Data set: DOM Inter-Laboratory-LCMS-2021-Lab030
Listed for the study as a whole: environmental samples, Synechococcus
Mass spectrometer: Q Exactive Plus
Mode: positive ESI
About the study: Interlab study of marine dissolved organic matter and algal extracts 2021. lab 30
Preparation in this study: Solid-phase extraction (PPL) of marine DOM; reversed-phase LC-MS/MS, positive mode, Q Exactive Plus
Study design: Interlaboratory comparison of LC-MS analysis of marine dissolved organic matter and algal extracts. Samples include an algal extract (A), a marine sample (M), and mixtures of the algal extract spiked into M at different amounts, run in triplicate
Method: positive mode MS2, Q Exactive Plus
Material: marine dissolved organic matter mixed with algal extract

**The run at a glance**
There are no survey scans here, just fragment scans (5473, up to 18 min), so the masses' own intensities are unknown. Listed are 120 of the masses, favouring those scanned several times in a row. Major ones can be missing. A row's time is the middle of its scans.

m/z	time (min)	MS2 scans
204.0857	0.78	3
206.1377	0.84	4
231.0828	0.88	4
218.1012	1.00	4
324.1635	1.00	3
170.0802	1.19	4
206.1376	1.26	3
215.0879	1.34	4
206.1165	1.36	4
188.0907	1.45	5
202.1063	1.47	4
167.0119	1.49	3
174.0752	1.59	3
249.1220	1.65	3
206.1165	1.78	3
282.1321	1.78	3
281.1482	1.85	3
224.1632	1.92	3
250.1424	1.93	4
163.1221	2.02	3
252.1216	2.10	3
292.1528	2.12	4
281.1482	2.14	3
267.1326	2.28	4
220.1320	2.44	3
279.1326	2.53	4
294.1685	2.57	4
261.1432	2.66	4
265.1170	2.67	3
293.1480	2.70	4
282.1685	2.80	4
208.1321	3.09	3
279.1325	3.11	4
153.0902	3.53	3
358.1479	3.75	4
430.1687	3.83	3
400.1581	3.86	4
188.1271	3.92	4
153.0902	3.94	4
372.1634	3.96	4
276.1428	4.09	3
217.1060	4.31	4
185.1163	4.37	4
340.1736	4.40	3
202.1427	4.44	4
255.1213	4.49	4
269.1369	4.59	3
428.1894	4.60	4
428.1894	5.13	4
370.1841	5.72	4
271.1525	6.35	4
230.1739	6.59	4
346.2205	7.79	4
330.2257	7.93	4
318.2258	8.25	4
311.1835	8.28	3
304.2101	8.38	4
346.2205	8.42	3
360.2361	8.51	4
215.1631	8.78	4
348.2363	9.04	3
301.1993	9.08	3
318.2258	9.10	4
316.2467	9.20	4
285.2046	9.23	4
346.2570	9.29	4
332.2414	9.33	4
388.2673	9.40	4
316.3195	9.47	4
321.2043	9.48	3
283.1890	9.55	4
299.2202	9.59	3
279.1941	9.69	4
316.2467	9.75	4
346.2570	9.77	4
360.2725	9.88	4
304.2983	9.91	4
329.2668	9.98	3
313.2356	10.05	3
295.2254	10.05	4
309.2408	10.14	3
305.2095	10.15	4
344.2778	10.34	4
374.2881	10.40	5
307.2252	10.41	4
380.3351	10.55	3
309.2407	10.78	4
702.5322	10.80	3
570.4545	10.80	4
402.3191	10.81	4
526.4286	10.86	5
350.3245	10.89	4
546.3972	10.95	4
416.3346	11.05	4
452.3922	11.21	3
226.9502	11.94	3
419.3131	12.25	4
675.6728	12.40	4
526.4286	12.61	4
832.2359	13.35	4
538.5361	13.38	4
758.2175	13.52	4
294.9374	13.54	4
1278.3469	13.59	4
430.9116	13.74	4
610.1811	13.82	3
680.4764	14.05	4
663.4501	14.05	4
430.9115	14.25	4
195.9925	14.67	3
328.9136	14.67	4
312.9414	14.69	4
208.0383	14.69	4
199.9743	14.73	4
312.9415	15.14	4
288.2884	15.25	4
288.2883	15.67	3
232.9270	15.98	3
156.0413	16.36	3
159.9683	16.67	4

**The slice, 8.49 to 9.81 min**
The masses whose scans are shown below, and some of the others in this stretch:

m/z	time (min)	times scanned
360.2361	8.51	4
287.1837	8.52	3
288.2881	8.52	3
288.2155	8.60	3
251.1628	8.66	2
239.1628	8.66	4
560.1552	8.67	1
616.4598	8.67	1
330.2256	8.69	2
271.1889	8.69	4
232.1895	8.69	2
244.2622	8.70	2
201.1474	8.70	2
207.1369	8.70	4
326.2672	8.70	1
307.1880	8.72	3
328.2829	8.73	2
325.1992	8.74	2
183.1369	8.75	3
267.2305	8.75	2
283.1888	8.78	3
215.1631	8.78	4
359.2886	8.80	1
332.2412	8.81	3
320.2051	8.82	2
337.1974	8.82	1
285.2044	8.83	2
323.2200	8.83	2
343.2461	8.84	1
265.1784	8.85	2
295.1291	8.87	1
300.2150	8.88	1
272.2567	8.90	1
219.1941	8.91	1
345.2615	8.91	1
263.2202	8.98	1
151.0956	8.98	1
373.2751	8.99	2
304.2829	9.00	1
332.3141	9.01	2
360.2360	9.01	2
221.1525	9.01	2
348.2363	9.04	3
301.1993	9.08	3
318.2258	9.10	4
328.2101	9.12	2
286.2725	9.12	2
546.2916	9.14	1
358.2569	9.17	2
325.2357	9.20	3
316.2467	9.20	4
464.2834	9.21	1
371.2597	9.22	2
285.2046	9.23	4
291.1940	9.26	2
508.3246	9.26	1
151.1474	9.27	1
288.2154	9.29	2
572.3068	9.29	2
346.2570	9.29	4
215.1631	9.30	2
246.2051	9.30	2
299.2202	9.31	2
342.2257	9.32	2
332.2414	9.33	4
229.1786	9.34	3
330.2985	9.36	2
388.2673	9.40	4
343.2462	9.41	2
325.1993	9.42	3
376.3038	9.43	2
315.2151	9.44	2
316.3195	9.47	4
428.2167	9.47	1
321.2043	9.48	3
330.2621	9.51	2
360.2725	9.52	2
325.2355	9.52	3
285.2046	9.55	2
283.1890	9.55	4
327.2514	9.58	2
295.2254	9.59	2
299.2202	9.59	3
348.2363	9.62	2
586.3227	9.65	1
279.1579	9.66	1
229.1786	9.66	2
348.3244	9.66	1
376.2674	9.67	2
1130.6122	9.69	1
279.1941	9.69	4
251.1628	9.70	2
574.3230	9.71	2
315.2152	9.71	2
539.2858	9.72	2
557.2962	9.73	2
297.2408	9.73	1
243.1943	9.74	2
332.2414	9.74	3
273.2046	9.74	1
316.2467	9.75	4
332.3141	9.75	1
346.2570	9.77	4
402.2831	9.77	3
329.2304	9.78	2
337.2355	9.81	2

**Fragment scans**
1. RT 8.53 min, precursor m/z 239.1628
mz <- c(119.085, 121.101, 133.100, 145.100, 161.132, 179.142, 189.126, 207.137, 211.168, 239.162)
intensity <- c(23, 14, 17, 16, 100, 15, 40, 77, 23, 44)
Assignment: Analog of Methyl jasmonate (CCC=CCC1C(=O)CCC1CC(=O)OC); mass difference +14.0157, +CH2. (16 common, 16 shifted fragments) That gives C14H22O3 ([M+H]+). Probably one more CH2 (methylated form or homolog); the site is not known. The scaffold is a hypothesis.
Annotated peaks: 239.162 C14H23O3+ precursor; 207.137 C13H19O2+; 189.126 C13H17O+; 179.142 C12H19O+; 161.132 C12H17+; 145.100 C11H13+; 133.100 C10H13+; 121.101 C9H13+; 119.085 C9H11+

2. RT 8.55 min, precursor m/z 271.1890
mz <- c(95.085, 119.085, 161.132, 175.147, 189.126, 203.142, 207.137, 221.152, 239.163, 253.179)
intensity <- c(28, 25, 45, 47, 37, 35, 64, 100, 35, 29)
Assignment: Likely formula C15H26O4 ([M+H]+, ion C15H27O4+). Confidence 0.90.
Annotated peaks: 253.179 C15H25O3+; 239.163 C14H23O3+; 221.152 C14H21O2+; 207.137 C13H19O2+; 203.142 C14H19O+; 189.126 C13H17O+; 175.147 C13H19+; 161.132 C12H17+; 119.085 C9H11+; 95.085 C7H11+

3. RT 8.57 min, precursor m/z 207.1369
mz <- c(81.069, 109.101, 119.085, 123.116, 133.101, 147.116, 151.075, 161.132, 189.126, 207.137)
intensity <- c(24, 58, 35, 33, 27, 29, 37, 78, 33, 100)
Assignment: Ion formula C13H19O2+; adduct and structure open. Confidence 1.00.
Annotated peaks: 207.137 C13H19O2+ precursor; 189.126 C13H17O+; 161.132 C12H17+; 151.075 C9H11O2+; 147.116 C11H15+; 133.101 C10H13+; 123.116 C9H15+; 119.085 C9H11+; 109.101 C8H13+; 81.069 C6H9+

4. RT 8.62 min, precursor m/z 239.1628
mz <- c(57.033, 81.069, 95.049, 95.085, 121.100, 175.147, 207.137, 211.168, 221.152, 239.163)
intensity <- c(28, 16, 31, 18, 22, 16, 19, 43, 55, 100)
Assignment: Ion formula C14H23O3+; adduct and structure open. Confidence 0.99.
Annotated peaks: 239.163 C14H23O3+ precursor; 221.152 C14H21O2+; 211.168 C13H23O2+; 207.137 C13H19O2+; 175.147 C13H19+; 121.100 C9H13+; 95.085 C7H11+; 95.049 C6H7O+; 81.069 C6H9+; 57.033 C3H5O+

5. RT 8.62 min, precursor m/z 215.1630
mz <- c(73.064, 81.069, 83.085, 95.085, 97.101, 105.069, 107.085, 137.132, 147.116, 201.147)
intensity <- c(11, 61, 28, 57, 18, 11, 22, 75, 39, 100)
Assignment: Likely formula C12H22O3 ([M+H]+, ion C12H23O3+). Confidence 1.00.
Annotated peaks: 201.147 C11H21O3+; 147.116 C11H15+; 137.132 C10H17+; 107.085 C8H11+; 105.069 C8H9+; 97.101 C7H13+; 95.085 C7H11+; 83.085 C6H11+; 81.069 C6H9+; 73.064 C4H9O+

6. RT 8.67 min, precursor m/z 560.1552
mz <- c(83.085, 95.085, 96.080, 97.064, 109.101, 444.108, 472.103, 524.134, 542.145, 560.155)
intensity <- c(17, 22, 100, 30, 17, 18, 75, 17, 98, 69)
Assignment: Ranked ion formulas (unconfirmed): C27H30NO10S+, score 0.79; C18H35KNO16+, score 0.10. Assuming C27H30NO10S+: assigned product ions: 542.145 C27H28NO9S+, 524.134 C27H26NO8S+, 472.103 C23H22NO8S+, 444.108 C22H22NO7S+, 109.101 C8H13+, 97.064 C6H9O+, 96.080 C6H10N+, 95.085 C7H11+, 83.085 C6H11+. Mass differences fit H2O to 542.145, 2 H2O to 524.134.

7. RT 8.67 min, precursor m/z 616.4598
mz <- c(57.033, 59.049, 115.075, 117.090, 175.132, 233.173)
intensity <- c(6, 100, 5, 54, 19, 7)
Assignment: [M+NH4]+ of C30H62O11, probably PPG (10), CC(O)COC(C)COC(C)COC(C)COC(C)COC(C)COC(C)COC(C)COC(C)COC(C)CO. Confidence 0.81. Class: Organooxygen compounds.
Annotated peaks: 233.173 C12H25O4+; 175.132 C9H19O3+; 117.090 C6H13O2+; 115.075 C6H11O2+; 59.049 C3H7O+; 57.033 C3H5O+
Possible structures for C30H62O11 [M+NH4]+ (probability): PPG (10), CC(O)COC(C)COC(C)COC(C)COC(C)COC(C)COC(C)COC(C)COC(C)COC(C)CO 81%; CC(O)COC(C)COC(C)COC(C)COC(C)COCC(C)OCC(C)OCC(C)OCC(C)OCC(C)O 6%; other 13%

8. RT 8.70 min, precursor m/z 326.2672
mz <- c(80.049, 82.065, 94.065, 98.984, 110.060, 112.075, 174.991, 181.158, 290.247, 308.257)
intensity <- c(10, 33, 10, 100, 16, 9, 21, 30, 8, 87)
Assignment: Likely formula C19H35NO3 ([M+H]+, ion C19H36NO3+). Confidence 0.82.
Annotated peaks: 308.257 C19H34NO2+; 290.247 C19H32NO+; 181.158 C12H21O+; 112.075 C6H10NO+; 110.060 C6H8NO+; 94.065 C6H8N+; 82.065 C5H8N+; 80.049 C5H6N+

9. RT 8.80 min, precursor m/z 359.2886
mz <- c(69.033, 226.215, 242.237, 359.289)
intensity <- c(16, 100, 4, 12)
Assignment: Likely formula C19H38N2O4 ([M+H]+, ion C19H39N2O4+). Confidence 0.83.
Annotated peaks: 359.289 C19H39N2O4+ precursor; 226.215 C14H28NO+; 69.033 C4H5O+
Possible structures for C19H38N2O4 [M+H]+ (probability): CCCCCCCCCCCC(=O)NCCN(CCO)CCC(=O)O 19%; CCCCCCCCCCCC(=O)NCCN(CCO)C(C)C(=O)O 6%; other 75%

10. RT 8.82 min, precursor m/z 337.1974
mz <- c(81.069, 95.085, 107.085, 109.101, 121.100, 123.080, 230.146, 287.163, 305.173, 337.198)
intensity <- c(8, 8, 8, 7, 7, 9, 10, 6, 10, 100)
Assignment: Tentative composition C17H30NaO5+. Another ion of the same compound would help confirm this. Confidence 0.56.
Annotated peaks: 337.198 C17H30NaO5+ precursor; 123.080 C8H11O+; 121.100 C9H13+; 109.101 C8H13+; 107.085 C8H11+; 95.085 C7H11+; 81.069 C6H9+

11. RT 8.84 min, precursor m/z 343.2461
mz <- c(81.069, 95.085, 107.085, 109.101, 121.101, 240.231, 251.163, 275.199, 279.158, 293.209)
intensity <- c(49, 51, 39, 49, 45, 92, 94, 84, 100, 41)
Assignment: Likely formula C19H34O5 ([M+H]+, ion C19H35O5+). Confidence 0.94.
Annotated peaks: 293.209 C18H29O3+; 275.199 C18H27O2+; 121.101 C9H13+; 109.101 C8H13+; 107.085 C8H11+; 95.085 C7H11+; 81.069 C6H9+

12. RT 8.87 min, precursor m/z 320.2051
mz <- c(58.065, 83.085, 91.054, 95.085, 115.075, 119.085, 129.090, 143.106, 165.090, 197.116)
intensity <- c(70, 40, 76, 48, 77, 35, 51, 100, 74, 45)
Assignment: Tentative composition C15H30NO6+. Confidence 0.77.
Annotated peaks: 165.090 C10H13O2+; 143.106 C8H15O2+; 129.090 C7H13O2+; 119.085 C9H11+; 115.075 C6H11O2+; 95.085 C7H11+; 91.054 C7H7+; 83.085 C6H11+

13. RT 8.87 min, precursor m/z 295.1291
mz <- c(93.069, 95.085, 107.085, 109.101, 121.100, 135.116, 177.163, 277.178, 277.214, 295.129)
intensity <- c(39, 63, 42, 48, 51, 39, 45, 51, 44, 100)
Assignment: Likely formula C14H24O4 ([M+K]+, ion C14H24KO4+). Another ion of the same compound would help confirm this. Confidence 0.84.
Annotated peaks: 295.129 C14H24KO4+ precursor; 177.163 C13H21+; 135.116 C10H15+; 121.100 C9H13+; 109.101 C8H13+; 107.085 C8H11+; 95.085 C7H11+; 93.069 C7H9+

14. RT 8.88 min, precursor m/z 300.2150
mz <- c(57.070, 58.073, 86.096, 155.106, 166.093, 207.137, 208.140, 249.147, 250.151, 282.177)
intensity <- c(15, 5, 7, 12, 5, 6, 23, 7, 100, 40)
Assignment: Ion formula C16H30NO4+; adduct and structure open. This scan alone may not settle the call. Much of the strong signal is not assigned to this ion.

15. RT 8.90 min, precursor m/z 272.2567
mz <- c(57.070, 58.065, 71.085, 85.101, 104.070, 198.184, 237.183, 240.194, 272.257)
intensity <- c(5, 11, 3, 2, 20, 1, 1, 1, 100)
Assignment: [M+H]+ of C16H33NO2; probably 2-(Dodecyldimethylammonio)acetate, CCCCCCCCCCCC[N+](C)(C)CC(=O)[O-] or a near isomer. Confidence 0.82. Class: Carboxylic acids and derivatives.
Annotated peaks: 272.257 C16H34NO2+ precursor; 198.184 C12H24NO+; 104.070 C4H10NO2+; 85.101 C6H13+; 71.085 C5H11+; 58.065 C3H8N+; 57.070 C4H9+

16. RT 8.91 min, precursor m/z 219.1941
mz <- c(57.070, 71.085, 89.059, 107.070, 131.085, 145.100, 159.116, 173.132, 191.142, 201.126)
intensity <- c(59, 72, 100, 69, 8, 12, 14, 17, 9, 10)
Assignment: Likely formula C12H26O3 ([M+H]+, ion C12H27O3+). Confidence 0.82.
Annotated peaks: 107.070 C4H11O3+; 71.085 C5H11+; 57.070 C4H9+

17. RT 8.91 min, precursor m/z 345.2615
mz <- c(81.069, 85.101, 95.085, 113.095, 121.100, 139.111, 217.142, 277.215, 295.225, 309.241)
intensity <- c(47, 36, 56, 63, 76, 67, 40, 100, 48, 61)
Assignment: Tentatively the lipid FA 18:1;O3 methyl ester (C19H36O5, [M+H]+). Confidence 0.53.
Annotated peaks: 309.241 C19H33O3+; 295.225 C18H31O3+; 277.215 C18H29O2+; 217.142 C11H21O4+; 139.111 C9H15O+; 121.100 C9H13+; 113.095 C7H13O+; 95.085 C7H11+; 85.101 C6H13+; 81.069 C6H9+

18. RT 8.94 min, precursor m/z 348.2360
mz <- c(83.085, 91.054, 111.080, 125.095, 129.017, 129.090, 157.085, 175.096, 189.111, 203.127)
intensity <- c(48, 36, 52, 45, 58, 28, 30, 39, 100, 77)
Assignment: Likely formula C17H30O6 ([M+NH4]+, ion C17H34NO6+). Confidence 0.80. Class: Fatty Acyls.
Annotated peaks: 203.127 C10H19O4+; 189.111 C9H17O4+; 175.096 C8H15O4+; 157.085 C8H13O3+; 129.090 C7H13O2+; 129.017 C5H5O4+; 125.095 C8H13O+; 111.080 C7H11O+; 91.054 C7H7+; 83.085 C6H11+
Possible structures for C17H30O6 [M+NH4]+ (probability): O=C(O)CCCCCCCOC(=O)CCCCCCCC(=O)O (in silico) 11%; other 89%

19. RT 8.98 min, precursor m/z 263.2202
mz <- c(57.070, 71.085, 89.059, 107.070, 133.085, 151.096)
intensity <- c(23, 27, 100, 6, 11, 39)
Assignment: [M+H]+ of C14H30O4, probably 2-[2-(2-octoxyethoxy)ethoxy]ethanol, CCCCCCCCOCCOCCOCCO. Confidence 0.70. Class: Organooxygen compounds.
Annotated peaks: 151.096 C6H15O4+ from *OCCOCCOCCO; 107.070 C4H11O3+ from *OCCOCCO; 71.085 C5H11+ from *CCCCC; 57.070 C4H9+ from *CCCC
Possible structures for C14H30O4 [M+H]+ (probability): 2-[2-(2-octoxyethoxy)ethoxy]ethanol, CCCCCCCCOCCOCCOCCO 70%; 2-[2-[2-(2-ethylhexoxy)ethoxy]ethoxy]ethanol, CCCCC(CC)COCCOCCOCCO 4%; other 26%

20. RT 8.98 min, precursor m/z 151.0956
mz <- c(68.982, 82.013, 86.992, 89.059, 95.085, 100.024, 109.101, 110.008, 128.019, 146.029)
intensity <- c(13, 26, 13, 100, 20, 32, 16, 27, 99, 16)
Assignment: [M+H]+ of C6H14O4; a weak lead is Triethylene glycol, OCCOCCOCCO or something close to it. Much of the strong signal is not assigned to this ion.

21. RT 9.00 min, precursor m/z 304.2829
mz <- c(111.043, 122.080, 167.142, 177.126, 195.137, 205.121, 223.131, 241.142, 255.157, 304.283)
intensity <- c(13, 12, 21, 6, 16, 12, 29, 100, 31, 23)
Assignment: Ion formula C17H38NO3+; adduct and structure open. Another ion of the same compound would help confirm this. Much of the strong signal is not assigned to this ion.

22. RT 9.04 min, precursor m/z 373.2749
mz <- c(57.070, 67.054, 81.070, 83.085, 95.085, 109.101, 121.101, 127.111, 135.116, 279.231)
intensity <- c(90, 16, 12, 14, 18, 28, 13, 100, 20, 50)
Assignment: Ranked ion formulas (unconfirmed): C21H41O3S+, score 0.51. Assuming C21H41O3S+: assigned ions: 279.231 C18H31O2+, 135.116 C10H15+, 127.111 C8H15O+, 121.101 C9H13+, 109.101 C8H13+, 95.085 C7H11+, 83.085 C6H11+, 81.070 C6H9+, 67.054 C5H7+, 57.070 C4H9+.

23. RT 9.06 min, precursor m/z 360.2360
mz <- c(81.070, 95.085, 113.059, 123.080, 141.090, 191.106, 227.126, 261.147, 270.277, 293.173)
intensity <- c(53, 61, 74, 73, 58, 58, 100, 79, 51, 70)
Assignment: Tentative composition C18H34NO6+. Confidence 0.84.
Annotated peaks: 293.173 C17H25O4+; 261.147 C16H21O3+; 227.126 C12H19O4+; 191.106 C12H15O2+; 141.090 C8H13O2+; 123.080 C8H11O+; 113.059 C6H9O2+; 95.085 C7H11+; 81.070 C6H9+

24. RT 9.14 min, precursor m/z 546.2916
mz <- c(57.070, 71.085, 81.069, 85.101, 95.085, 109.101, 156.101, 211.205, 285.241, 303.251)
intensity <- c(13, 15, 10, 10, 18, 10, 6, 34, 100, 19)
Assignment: Tentatively the lipid SQMG 14:0 (C23H44O11S, [M+NH4]+). Confidence 0.66.
Annotated peaks: 303.251 C17H35O4+; 285.241 C17H33O3+; 211.205 C14H27O+; 156.101 C8H14NO2+; 109.101 C8H13+; 95.085 C7H11+; 85.101 C6H13+; 81.069 C6H9+; 71.085 C5H11+; 57.070 C4H9+

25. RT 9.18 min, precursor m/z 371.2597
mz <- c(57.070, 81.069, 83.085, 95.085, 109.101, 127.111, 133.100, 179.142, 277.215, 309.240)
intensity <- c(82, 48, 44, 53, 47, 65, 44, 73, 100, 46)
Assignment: Ranked ion formulas (unconfirmed): C21H39O3S+, score 0.52. Assuming C21H39O3S+: peaks explained: 309.240 C19H33O3+, 277.215 C18H29O2+, 179.142 C12H19O+, 133.100 C10H13+, 127.111 C8H15O+, 109.101 C8H13+, 95.085 C7H11+, 83.085 C6H11+, 81.069 C6H9+, 57.070 C4H9+.

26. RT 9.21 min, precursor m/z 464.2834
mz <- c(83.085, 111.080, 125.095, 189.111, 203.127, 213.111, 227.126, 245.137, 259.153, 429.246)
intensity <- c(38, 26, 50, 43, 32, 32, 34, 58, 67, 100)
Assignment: Tentative composition C22H42NO9+.
Annotated peaks: 429.246 C22H37O8+; 259.153 C13H23O5+; 245.137 C12H21O5+; 227.126 C12H19O4+; 213.111 C11H17O4+; 203.127 C10H19O4+; 189.111 C9H17O4+; 125.095 C8H13O+; 111.080 C7H11O+; 83.085 C6H11+

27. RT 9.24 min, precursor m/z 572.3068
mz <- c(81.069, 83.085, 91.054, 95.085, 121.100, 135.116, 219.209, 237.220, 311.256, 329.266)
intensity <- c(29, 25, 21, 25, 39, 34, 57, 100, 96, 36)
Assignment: Probably SQMG 16:1, C25H46O11S, as [M+NH4]+. Confidence 0.77.
Annotated peaks: 329.266 C19H37O4+; 311.256 C19H35O3+; 237.220 C16H29O+; 219.209 C16H27+; 135.116 C10H15+; 121.100 C9H13+; 95.085 C7H11+; 91.054 C7H7+; 83.085 C6H11+; 81.069 C6H9+

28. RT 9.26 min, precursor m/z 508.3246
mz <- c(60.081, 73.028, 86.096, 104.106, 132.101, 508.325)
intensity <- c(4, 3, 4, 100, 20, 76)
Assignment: [M+H]+ of C28H45NO7; probably CCC=CCC=CCC=CCC=CCC=CCC(=O)OCC(O)COC(OCC[N+](C)(C)C)C(=O)[O-] or a near isomer. Confidence 0.71.
Annotated peaks: 508.325 C28H46NO7+ precursor; 132.101 C6H14NO2+; 104.106 C5H14NO+; 86.096 C5H12N+; 60.081 C3H10N+

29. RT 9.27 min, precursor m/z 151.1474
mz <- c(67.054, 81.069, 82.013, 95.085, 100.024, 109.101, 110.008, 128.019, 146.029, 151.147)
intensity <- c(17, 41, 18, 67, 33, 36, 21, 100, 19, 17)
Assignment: Ion formula C11H19+; adduct and structure open. Much of the strong signal is not assigned to this ion.

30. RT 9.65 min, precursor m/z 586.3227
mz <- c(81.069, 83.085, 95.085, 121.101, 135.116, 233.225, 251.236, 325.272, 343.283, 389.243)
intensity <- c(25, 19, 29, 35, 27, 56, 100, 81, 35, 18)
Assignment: Low-mass fragments fit 135.116 C10H15+, 121.101 C9H13+, 95.085 C7H11+, 83.085 C6H11+, 81.069 C6H9+.

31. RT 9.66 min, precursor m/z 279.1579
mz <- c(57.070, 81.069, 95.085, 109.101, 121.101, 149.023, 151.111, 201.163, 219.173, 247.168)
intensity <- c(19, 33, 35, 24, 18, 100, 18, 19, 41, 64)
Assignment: Likely formula C16H22O4 ([M+H]+, ion C16H23O4+). Confidence 1.00.
Annotated peaks: 201.163 C15H21+; 151.111 C10H15O+; 149.023 C8H5O3+; 121.101 C9H13+; 109.101 C8H13+; 95.085 C7H11+; 81.069 C6H9+; 57.070 C4H9+
Possible structures for C16H22O4 [M+H]+ (probability): Dibutyl phthalate, CCCCOC(=O)c1ccccc1C(=O)OCCCC 19%; Diisobutyl phthalate, CC(C)COC(=O)c1ccccc1C(=O)OCC(C)C 5%; MEHP, CCCCC(CC)COC(=O)c1ccccc1C(=O)O 4%; other 72%

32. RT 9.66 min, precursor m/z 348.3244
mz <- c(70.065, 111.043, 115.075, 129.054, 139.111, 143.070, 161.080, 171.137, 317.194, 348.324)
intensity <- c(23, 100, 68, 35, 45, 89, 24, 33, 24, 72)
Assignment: Tentative composition C23H42NO+. This scan alone may not settle the call. Much of the strong signal is not assigned to this ion.

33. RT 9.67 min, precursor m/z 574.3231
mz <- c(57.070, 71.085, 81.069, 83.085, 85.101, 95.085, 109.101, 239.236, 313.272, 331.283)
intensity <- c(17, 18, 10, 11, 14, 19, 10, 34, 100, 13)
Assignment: Tentatively the lipid SQMG 16:0 (C25H48O11S, [M+NH4]+). Confidence 0.59.
Annotated peaks: 331.283 C19H39O4+; 313.272 C19H37O3+; 239.236 C16H31O+; 109.101 C8H13+; 95.085 C7H11+; 85.101 C6H13+; 83.085 C6H11+; 81.069 C6H9+; 71.085 C5H11+; 57.070 C4H9+

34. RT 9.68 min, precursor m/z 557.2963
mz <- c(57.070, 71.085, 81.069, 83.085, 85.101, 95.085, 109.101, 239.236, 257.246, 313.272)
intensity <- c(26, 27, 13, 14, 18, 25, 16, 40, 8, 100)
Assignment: Appears at about the same time as scan 33, and the two masses fit one molecule, C25H48O11S, as [M+NH4]+ there and [M+H]+ here. Probably SQMG 16:0, C25H48O11S, as [M+H]+. Confidence 0.73.
Annotated peaks: 313.272 C19H37O3+; 257.246 C16H33O2+; 239.236 C16H31O+; 109.101 C8H13+; 95.085 C7H11+; 85.101 C6H13+; 83.085 C6H11+; 81.069 C6H9+; 71.085 C5H11+; 57.070 C4H9+

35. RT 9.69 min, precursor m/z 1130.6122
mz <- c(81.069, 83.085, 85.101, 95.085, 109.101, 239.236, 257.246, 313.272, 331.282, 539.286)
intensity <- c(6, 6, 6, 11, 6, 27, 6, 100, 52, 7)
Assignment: Appears at about the same time as scan 34, and the two masses fit one molecule, C25H48O11S, as [M+H]+ there and [2M+NH4]+ here. Tentatively the lipid SQMG 16:0 (C25H48O11S, [2M+NH4]+). Another ion of the same compound would help confirm this. Confidence 0.61.
Annotated peaks: 331.282 C19H39O4+; 313.272 C19H37O3+; 257.246 C16H33O2+; 239.236 C16H31O+; 109.101 C8H13+; 95.085 C7H11+; 85.101 C6H13+; 83.085 C6H11+; 81.069 C6H9+

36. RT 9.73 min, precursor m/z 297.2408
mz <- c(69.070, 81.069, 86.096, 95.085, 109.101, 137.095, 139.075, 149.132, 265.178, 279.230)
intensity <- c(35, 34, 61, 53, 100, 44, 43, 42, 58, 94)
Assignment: Mass differences fit H2O to 279.230. Low-mass fragments fit 149.132 C11H17+, 139.075 C8H11O2+, 137.095 C9H13O+, 109.101 C8H13+, 95.085 C7H11+, 86.096 C5H12N+, 81.069 C6H9+, 69.070 C5H9+.

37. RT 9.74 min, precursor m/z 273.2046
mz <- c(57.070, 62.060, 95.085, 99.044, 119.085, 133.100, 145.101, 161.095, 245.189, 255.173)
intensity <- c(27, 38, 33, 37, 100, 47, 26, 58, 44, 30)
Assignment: Likely formula C15H28O4 ([M+H]+, ion C15H29O4+). Confidence 0.71.
Annotated peaks: 145.101 C11H13+; 133.100 C10H13+; 119.085 C9H11+; 99.044 C5H7O2+; 95.085 C7H11+; 57.070 C4H9+

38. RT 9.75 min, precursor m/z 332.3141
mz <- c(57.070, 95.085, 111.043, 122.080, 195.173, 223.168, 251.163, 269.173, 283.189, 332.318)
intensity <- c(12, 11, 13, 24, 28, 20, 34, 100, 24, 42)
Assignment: Tentative composition C19H42NO3+. The call may need more than this one scan. Much of the strong signal is not assigned to this ion.

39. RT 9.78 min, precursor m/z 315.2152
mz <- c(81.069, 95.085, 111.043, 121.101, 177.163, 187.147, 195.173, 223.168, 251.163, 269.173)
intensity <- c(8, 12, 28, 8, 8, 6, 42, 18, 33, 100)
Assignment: Likely formula C17H30O5 ([M+H]+, ion C17H31O5+). Confidence 0.87.
Annotated peaks: 269.173 C15H25O4+; 251.163 C15H23O3+; 223.168 C14H23O2+; 195.173 C13H23O+; 187.147 C14H19+; 177.163 C13H21+; 121.101 C9H13+; 111.043 C6H7O2+; 95.085 C7H11+; 81.069 C6H9+

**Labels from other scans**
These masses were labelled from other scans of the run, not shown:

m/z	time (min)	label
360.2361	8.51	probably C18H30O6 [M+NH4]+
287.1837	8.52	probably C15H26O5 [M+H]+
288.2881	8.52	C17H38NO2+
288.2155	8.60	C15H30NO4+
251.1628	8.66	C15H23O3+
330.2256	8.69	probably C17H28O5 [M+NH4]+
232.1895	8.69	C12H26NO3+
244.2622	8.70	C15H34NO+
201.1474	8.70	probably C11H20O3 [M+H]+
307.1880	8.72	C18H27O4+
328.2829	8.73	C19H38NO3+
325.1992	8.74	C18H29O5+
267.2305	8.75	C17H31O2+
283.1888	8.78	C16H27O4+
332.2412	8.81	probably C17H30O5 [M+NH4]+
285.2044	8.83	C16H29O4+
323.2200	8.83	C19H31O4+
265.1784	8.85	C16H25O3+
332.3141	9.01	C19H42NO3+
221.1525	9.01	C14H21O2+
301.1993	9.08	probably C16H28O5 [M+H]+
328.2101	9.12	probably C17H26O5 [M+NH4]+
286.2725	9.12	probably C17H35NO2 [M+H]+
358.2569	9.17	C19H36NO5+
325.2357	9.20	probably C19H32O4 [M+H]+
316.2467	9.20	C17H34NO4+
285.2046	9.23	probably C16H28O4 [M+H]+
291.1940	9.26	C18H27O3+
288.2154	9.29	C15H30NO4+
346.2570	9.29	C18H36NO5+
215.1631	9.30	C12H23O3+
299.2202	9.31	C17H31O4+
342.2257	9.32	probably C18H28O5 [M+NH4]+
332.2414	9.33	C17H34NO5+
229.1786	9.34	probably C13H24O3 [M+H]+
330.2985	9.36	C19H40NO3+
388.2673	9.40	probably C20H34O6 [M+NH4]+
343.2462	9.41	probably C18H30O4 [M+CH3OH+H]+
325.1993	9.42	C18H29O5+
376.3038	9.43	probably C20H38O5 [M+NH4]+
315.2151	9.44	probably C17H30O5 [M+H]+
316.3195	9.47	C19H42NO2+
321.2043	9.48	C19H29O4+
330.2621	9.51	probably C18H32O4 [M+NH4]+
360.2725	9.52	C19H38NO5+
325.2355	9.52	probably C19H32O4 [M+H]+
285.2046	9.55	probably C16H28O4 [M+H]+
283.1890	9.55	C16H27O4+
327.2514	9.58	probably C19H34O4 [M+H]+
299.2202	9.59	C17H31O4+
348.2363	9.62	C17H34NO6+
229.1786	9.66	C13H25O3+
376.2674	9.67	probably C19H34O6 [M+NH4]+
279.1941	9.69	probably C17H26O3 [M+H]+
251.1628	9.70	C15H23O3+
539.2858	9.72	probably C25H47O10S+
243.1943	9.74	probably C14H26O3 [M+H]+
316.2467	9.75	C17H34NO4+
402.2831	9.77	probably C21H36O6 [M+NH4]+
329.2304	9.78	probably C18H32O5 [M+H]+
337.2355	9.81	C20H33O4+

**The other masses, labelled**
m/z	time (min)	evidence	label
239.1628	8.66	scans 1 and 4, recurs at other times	probably C14H22O3 [M+H]+ (perhaps background, or a peak's tail)
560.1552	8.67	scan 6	not assigned
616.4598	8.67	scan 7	likely PPG (10), C30H62O11 [M+NH4]+, usually a lab contaminant
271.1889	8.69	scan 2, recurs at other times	probably C15H26O4 [M+H]+ (perhaps background, or a peak's tail)
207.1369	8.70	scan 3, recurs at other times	C13H19O2+ (perhaps background, or a peak's tail)
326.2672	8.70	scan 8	probably C19H35NO3 [M+H]+
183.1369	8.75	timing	probably [M+H-H2O]+ of the molecule that gives 201.1474 (C11H20O3)
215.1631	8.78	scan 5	probably C12H22O3 [M+H]+
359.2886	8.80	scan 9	probably C19H38N2O4 [M+H]+
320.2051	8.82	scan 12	tentatively C15H30NO6+
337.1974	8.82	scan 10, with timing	probably [M+Na]+ of the molecule that gives 332.2412 (C17H30O5)
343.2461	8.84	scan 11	probably C19H34O5 [M+H]+
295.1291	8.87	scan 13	probably C14H24O4 [M+K]+
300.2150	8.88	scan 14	probably C16H30NO4+ (the spectrum may be mixed)
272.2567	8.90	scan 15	likely 2-(Dodecyldimethylammonio)acetate or an isomer, C16H33NO2 [M+H]+, usually a lab contaminant
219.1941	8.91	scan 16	probably C12H26O3 [M+H]+
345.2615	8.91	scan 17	tentatively FA 18:1;O3 methyl ester, C19H36O5 [M+H]+
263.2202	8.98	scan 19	likely 2-[2-(2-octoxyethoxy)ethoxy]ethanol, C14H30O4 [M+H]+, usually a lab contaminant
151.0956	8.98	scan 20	tentatively Triethylene glycol or an isomer, C6H14O4 [M+H]+ (the spectrum may be mixed), usually a lab contaminant
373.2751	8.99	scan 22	not assigned
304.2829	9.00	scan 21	probably C17H38NO3+ (the spectrum may be mixed)
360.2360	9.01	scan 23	tentatively C18H34NO6+
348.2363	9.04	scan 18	probably C17H30O6 [M+NH4]+
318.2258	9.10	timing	probably [M+NH4]+ of the molecule that gives 301.1993 (C16H28O5)
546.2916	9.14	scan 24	tentatively SQMG 14:0, C23H44O11S [M+NH4]+
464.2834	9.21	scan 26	tentatively C22H42NO9+
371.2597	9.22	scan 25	not assigned
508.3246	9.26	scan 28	likely CCC=CCC=CCC=CCC=CCC=CCC(=O)OCC(O)COC(OCC[N+](C)(C)C)C(=O)[O-] or an isomer, C28H45NO7 [M+H]+
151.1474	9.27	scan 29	probably C11H19+ (the spectrum may be mixed)
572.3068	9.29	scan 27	likely SQMG 16:1, C25H46O11S [M+NH4]+
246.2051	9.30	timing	probably [M+NH4]+ of the molecule that gives 229.1786 (C13H24O3)
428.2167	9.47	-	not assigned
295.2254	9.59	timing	probably [M+H-H2O]+ of the molecule that gives 330.2621 (C18H32O4)
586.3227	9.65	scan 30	not assigned
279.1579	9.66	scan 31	probably C16H22O4 [M+H]+
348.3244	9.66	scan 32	tentatively C23H42NO+ (the spectrum may be mixed)
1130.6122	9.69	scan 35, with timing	probably [2M+NH4]+ of the molecule that gives 557.2962 (likely SQMG 16:0)
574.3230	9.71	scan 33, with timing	probably [M+NH4]+ of the molecule that gives 557.2962 (likely SQMG 16:0)
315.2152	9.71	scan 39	probably C17H30O5 [M+H]+
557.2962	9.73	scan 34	likely SQMG 16:0, C25H48O11S [M+H]+
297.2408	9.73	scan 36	not assigned
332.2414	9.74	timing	probably [M+NH4]+ of the molecule that gives 315.2152 (C17H30O5)
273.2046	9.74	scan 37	probably C15H28O4 [M+H]+
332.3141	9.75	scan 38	tentatively C19H42NO3+ (the spectrum may be mixed)
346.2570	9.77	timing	probably [M+NH4]+ of the molecule that gives 329.2304 (C18H32O5)

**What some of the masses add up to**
- At 8.70 min, 2 masses probably come from one molecule, C11H20O3: 201.1474 [M+H]+ and 183.1369 [M+H-H2O]+.
- At 8.81 min, 2 masses probably come from one molecule, C17H30O5: 332.2412 [M+NH4]+ and 337.1974 [M+Na]+.
- At 9.08 min, 2 masses probably come from one molecule, C16H28O5: 301.1993 [M+H]+ and 318.2258 [M+NH4]+.
- At 9.34 min, 2 masses probably come from one molecule, C13H24O3: 229.1786 [M+H]+ and 246.2051 [M+NH4]+.
- At 9.51 min, 2 masses probably come from one molecule, C18H32O4: 330.2621 [M+NH4]+ and 295.2254 [M+H-H2O]+.
- At 9.71 min, 2 masses probably come from one molecule, C17H30O5: 315.2152 [M+H]+ and 332.2414 [M+NH4]+.
- At 9.73 min, 3 masses probably come from one molecule, likely SQMG 16:0 (C25H48O11S): 557.2962 [M+H]+, 574.3230 [M+NH4]+ and 1130.6122 [2M+NH4]+.
- At 9.78 min, 2 masses probably come from one molecule, C18H32O5: 329.2304 [M+H]+ and 346.2570 [M+NH4]+.